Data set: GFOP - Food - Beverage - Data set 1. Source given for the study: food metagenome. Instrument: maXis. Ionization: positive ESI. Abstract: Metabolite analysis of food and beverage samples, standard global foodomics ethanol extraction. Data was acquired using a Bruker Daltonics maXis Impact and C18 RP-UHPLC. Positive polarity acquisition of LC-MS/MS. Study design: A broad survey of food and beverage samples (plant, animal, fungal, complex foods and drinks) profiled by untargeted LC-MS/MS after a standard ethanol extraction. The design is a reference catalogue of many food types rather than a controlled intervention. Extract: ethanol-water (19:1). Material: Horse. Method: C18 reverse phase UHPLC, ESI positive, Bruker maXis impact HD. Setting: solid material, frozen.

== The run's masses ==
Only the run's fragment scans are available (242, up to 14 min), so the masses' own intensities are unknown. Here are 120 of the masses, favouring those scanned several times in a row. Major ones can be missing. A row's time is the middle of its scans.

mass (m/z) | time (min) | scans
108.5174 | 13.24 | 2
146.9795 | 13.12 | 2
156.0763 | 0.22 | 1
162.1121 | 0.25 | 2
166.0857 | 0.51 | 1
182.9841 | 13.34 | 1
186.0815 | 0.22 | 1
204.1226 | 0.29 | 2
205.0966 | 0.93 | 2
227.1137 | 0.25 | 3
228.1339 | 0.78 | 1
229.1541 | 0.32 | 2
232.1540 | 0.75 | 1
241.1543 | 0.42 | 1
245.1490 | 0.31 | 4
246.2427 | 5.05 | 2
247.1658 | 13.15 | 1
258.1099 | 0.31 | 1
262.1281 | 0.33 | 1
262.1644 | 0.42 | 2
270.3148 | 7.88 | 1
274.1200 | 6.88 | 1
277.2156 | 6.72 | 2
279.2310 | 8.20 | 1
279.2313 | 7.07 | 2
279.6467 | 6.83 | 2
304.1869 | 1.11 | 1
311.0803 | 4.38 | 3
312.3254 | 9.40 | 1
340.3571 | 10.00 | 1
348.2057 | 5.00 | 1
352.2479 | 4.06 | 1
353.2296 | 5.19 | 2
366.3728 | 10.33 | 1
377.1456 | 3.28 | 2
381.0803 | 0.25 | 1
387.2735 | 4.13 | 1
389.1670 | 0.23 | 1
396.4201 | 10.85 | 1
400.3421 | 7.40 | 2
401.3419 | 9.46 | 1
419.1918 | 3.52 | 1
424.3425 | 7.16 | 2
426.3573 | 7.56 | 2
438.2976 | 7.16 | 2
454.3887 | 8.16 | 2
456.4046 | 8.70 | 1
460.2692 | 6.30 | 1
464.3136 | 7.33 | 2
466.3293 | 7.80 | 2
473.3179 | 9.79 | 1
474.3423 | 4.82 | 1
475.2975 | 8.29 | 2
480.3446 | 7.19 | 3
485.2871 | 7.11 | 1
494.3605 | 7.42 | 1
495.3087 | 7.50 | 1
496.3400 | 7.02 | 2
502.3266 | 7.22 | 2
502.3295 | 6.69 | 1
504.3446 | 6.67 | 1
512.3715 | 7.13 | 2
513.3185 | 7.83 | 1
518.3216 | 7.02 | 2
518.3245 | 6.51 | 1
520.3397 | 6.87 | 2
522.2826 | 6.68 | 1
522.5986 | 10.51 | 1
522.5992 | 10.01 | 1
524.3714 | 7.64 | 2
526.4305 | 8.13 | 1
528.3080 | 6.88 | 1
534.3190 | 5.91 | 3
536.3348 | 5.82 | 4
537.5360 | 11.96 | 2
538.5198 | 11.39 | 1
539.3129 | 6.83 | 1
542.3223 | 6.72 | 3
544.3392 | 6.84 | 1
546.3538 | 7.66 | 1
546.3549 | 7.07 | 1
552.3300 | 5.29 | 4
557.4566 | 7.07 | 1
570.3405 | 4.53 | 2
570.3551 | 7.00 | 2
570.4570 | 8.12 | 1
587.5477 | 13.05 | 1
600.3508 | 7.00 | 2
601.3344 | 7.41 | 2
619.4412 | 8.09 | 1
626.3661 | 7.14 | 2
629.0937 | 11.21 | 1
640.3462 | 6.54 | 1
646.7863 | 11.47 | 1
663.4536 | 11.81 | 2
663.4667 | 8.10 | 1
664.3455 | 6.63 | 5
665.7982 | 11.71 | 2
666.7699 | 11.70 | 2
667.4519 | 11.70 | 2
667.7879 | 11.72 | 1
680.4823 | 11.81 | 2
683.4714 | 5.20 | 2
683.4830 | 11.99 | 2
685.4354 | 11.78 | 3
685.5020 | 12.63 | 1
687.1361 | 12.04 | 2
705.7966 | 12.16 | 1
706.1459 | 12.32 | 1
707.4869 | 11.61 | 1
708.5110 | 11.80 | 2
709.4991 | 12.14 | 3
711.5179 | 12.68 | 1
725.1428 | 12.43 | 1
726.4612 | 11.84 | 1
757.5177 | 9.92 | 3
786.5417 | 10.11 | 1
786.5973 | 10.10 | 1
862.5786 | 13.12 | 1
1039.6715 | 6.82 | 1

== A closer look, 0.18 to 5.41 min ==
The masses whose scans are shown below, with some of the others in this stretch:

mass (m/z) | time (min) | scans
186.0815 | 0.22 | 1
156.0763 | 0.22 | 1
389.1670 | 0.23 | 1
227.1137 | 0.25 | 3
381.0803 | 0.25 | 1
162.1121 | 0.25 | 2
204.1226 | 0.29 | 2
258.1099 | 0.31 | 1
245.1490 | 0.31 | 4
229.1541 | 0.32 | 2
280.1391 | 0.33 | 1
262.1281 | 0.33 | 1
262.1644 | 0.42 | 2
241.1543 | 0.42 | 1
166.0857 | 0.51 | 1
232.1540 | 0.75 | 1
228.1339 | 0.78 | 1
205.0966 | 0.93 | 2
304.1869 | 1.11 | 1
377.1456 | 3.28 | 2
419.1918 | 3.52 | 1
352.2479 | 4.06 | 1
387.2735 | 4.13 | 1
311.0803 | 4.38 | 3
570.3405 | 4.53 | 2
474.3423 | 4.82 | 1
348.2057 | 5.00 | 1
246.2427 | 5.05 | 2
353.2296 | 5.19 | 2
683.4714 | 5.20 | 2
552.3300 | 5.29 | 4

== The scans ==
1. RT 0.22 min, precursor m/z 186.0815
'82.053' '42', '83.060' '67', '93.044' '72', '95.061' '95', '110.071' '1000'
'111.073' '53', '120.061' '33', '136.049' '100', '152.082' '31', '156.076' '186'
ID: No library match. Tentative formulas, best first: C6H12N5S+, score 0.09. Small ions: 95.061 C5H7N2+, 93.044 C5H5N2+, 83.060 C4H7N2+.

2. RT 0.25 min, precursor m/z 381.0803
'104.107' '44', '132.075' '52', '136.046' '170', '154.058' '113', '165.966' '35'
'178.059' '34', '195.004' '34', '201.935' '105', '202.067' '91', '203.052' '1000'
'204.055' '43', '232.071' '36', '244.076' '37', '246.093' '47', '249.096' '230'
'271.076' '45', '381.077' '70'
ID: Ion formula C15H18NaO10+; adduct and structure open. This scan alone may not settle the call.

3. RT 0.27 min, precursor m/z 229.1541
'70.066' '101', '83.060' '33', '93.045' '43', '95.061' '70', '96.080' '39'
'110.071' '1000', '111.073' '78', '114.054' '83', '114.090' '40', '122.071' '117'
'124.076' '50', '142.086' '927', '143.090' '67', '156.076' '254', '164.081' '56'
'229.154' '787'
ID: Assigned ions: 142.086 C7H12NO2+, 114.054 C5H8NO2+. Ion formula C11H21N2O3+; adduct and structure open.

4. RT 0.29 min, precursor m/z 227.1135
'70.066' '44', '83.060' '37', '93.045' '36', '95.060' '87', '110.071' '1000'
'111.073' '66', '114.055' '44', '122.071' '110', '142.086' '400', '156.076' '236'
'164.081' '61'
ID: Fragments: 156.076 C6H10N3O2+, 142.086 C7H12NO2+, 122.071 C6H8N3+, 110.071 C5H8N3+. Likely Carnosine, NCCC(=O)NC(Cc1cnc[nH]1)C(=O)O (C9H14N4O3, [M+H]+).
Ranked candidates for C9H14N4O3 [M+H]+: 0.82 Carnosine, NCCC(=O)NC(Cc1cnc[nH]1)C(=O)O; 0.18 something else

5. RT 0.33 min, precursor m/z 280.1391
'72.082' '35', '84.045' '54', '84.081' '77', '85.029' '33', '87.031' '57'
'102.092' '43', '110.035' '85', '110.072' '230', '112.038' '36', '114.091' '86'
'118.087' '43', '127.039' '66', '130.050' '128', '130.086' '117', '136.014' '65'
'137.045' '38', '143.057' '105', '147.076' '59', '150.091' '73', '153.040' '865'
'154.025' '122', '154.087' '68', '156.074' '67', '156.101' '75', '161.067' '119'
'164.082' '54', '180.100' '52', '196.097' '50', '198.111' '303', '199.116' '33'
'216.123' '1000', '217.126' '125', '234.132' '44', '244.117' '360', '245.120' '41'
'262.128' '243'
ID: Assigned ions: 262.128 C11H20NO6+, 244.117 C11H18NO5+, 216.123 C10H18NO4+, 198.111 C10H16NO3+. Best ion formula, uncertain: C11H22NO7+. Likely class: Carboxylic acids and derivatives.
Ranked candidates for C11H21NO7 [M+H]+: 0.09 CC(C)C(NCC(=O)C(O)C(O)C(O)CO)C(=O)O; 0.08 N-(1-Deoxy-1-fructosyl)valine, CC(C)C(NCC1(O)OC(CO)C(O)C1O)C(=O)O; 0.06 CC(C)C(NC(C=O)C(O)C(O)C(O)CO)C(=O)O; 0.77 something else

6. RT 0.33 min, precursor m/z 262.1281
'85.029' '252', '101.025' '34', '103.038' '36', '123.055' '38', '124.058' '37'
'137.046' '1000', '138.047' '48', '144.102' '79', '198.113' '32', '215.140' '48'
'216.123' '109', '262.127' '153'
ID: Ion formula C11H20NO6+; adduct and structure open. This scan alone may not settle the call.

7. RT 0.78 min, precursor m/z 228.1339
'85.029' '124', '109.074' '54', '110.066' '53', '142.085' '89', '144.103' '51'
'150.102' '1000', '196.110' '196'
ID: Likely formula C10H17N3O3 ([M+H]+, ion C10H18N3O3+). Likely class: Carboxylic acids and derivatives. This scan alone may not settle the call.
Ranked candidates for C10H17N3O3 [M+H]+: 0.31 Cordycedipeptide A, CCC(C)C1NC(=O)C(CC(N)=O)NC1=O; 0.15 CC(C)CC1NC(=O)C(CC(N)=O)NC1=O; 0.54 something else

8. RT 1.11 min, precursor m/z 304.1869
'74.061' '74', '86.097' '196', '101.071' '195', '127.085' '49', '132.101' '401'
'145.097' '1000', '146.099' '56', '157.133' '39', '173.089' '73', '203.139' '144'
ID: Fragment formulas: 145.097 C6H13N2O2+, 132.101 C6H14NO2+, 101.071 C4H9N2O+, 86.097 C5H12N+. Likely formula C13H25N3O5 ([M+H]+, ion C13H26N3O5+).
Ranked candidates for C13H25N3O5 [M+H]+: 0.10 Thr-Ala-Leu, CC(C)CC(NC(=O)C(C)NC(=O)C(N)C(C)O)C(=O)O; 0.10 Thr-Ala-Ile, CCC(C)C(NC(=O)C(C)NC(=O)C(N)C(C)O)C(=O)O; 0.80 something else

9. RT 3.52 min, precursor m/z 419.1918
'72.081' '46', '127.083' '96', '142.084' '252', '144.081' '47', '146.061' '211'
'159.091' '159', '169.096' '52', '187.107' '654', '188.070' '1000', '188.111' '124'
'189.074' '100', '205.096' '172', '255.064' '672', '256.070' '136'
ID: Fragments: 255.064 C15H11O4+, 205.096 C11H13N2O2+, 188.070 C11H10NO2+, 187.107 C8H15N2O3+. [M+H]+ of C20H26N4O6; probably CC(C)C(NC(=O)C(N)CC(=O)O)C(=O)NC(Cc1c[nH]c2ccccc12)C(=O)O or a near isomer. Likely class: Polypeptides.

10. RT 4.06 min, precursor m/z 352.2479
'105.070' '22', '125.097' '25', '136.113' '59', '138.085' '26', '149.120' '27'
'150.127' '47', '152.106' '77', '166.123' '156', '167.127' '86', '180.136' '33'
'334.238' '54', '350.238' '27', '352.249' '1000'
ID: Assigned product ions: 334.238 C20H32NO3+, 166.123 C10H16NO+, 152.106 C9H14NO+, 136.113 C9H14N+. Best ion formula, uncertain: C20H34NO4+.

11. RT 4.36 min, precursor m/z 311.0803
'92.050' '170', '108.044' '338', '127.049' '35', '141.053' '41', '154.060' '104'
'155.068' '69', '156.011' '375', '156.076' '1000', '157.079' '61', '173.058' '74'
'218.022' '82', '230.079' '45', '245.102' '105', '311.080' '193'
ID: Peaks explained: 156.076 C6H10N3O2+, 156.011 C6H6NO2S+, 108.044 C6H6NO+, 92.050 C6H6N+. Likely Sulfadimethoxine, COc1cc(NS(=O)(=O)c2ccc(N)cc2)nc(OC)n1 (C12H14N4O4S, [M+H]+). Likely class: Benzene and substituted derivatives.
Ranked candidates for C12H14N4O4S [M+H]+: 0.79 Sulfadimethoxine, COc1cc(NS(=O)(=O)c2ccc(N)cc2)nc(OC)n1; 0.09 sulphamoprine, COc1cc(OC)nc(NS(=O)(=O)c2ccc(N)cc2)n1; 0.05 Sulfadoxine, COc1ncnc(NS(=O)(=O)c2ccc(N)cc2)c1OC; 0.07 something else

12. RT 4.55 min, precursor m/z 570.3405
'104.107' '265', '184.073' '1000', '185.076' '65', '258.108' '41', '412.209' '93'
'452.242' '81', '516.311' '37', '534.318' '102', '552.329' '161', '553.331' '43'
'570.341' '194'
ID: A weak lead: LPC 18:1;O3, C26H52NO10P, [M+H]+.

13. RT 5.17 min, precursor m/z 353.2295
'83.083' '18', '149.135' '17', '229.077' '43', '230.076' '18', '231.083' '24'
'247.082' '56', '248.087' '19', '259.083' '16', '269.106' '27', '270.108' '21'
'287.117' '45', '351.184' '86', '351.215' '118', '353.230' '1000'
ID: Best ion formula, uncertain: C18H34NaO5+.

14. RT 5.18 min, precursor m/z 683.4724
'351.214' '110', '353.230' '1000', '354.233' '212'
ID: Best ion formula, uncertain: C36H68NaO10+.

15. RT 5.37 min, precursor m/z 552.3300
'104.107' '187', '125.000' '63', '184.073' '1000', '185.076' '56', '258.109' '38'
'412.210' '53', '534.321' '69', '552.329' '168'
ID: Assigned ions: 184.073 C5H15NO4P+, 104.107 C5H14NO+. A weak lead: LPC 18:2;O2, C26H50NO9P, [M+H]+.

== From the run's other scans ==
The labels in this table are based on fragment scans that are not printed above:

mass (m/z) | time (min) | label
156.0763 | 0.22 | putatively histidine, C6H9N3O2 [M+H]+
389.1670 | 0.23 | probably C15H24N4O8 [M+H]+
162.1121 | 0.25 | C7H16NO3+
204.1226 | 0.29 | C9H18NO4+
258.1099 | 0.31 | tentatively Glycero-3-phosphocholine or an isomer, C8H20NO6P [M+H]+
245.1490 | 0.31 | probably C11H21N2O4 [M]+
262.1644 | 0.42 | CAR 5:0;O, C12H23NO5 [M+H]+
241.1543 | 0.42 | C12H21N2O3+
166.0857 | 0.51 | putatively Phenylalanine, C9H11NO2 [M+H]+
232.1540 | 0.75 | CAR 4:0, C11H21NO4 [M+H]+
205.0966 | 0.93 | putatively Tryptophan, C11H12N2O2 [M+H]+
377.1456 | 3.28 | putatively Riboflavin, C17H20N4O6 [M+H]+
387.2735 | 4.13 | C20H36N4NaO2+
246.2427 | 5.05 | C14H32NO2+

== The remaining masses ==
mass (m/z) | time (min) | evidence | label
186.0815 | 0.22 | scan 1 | no label
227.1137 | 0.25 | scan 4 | likely Carnosine, C9H14N4O3 [M+H]+
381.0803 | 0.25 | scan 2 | probably C15H18NaO10+
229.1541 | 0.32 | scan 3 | probably C11H21N2O3+
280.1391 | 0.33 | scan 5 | tentatively C11H22NO7+
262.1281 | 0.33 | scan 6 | probably C11H20NO6+
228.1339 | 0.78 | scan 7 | probably C10H17N3O3 [M+H]+
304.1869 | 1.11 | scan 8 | probably C13H25N3O5 [M+H]+
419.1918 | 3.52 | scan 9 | likely CC(C)C(NC(=O)C(N)CC(=O)O)C(=O)NC(Cc1c[nH]c2ccccc12)C(=O)O or an isomer, C20H26N4O6 [M+H]+
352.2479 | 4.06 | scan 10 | tentatively C20H34NO4+
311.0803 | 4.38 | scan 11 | likely Sulfadimethoxine, C12H14N4O4S [M+H]+, often an added standard
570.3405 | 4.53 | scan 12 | tentatively LPC 18:1;O3, C26H52NO10P [M+H]+
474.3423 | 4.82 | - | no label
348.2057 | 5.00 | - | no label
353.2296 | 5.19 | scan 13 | tentatively C18H34NaO5+
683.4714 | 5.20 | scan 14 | tentatively C36H68NaO10+
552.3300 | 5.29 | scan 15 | tentatively LPC 18:2;O2, C26H50NO9P [M+H]+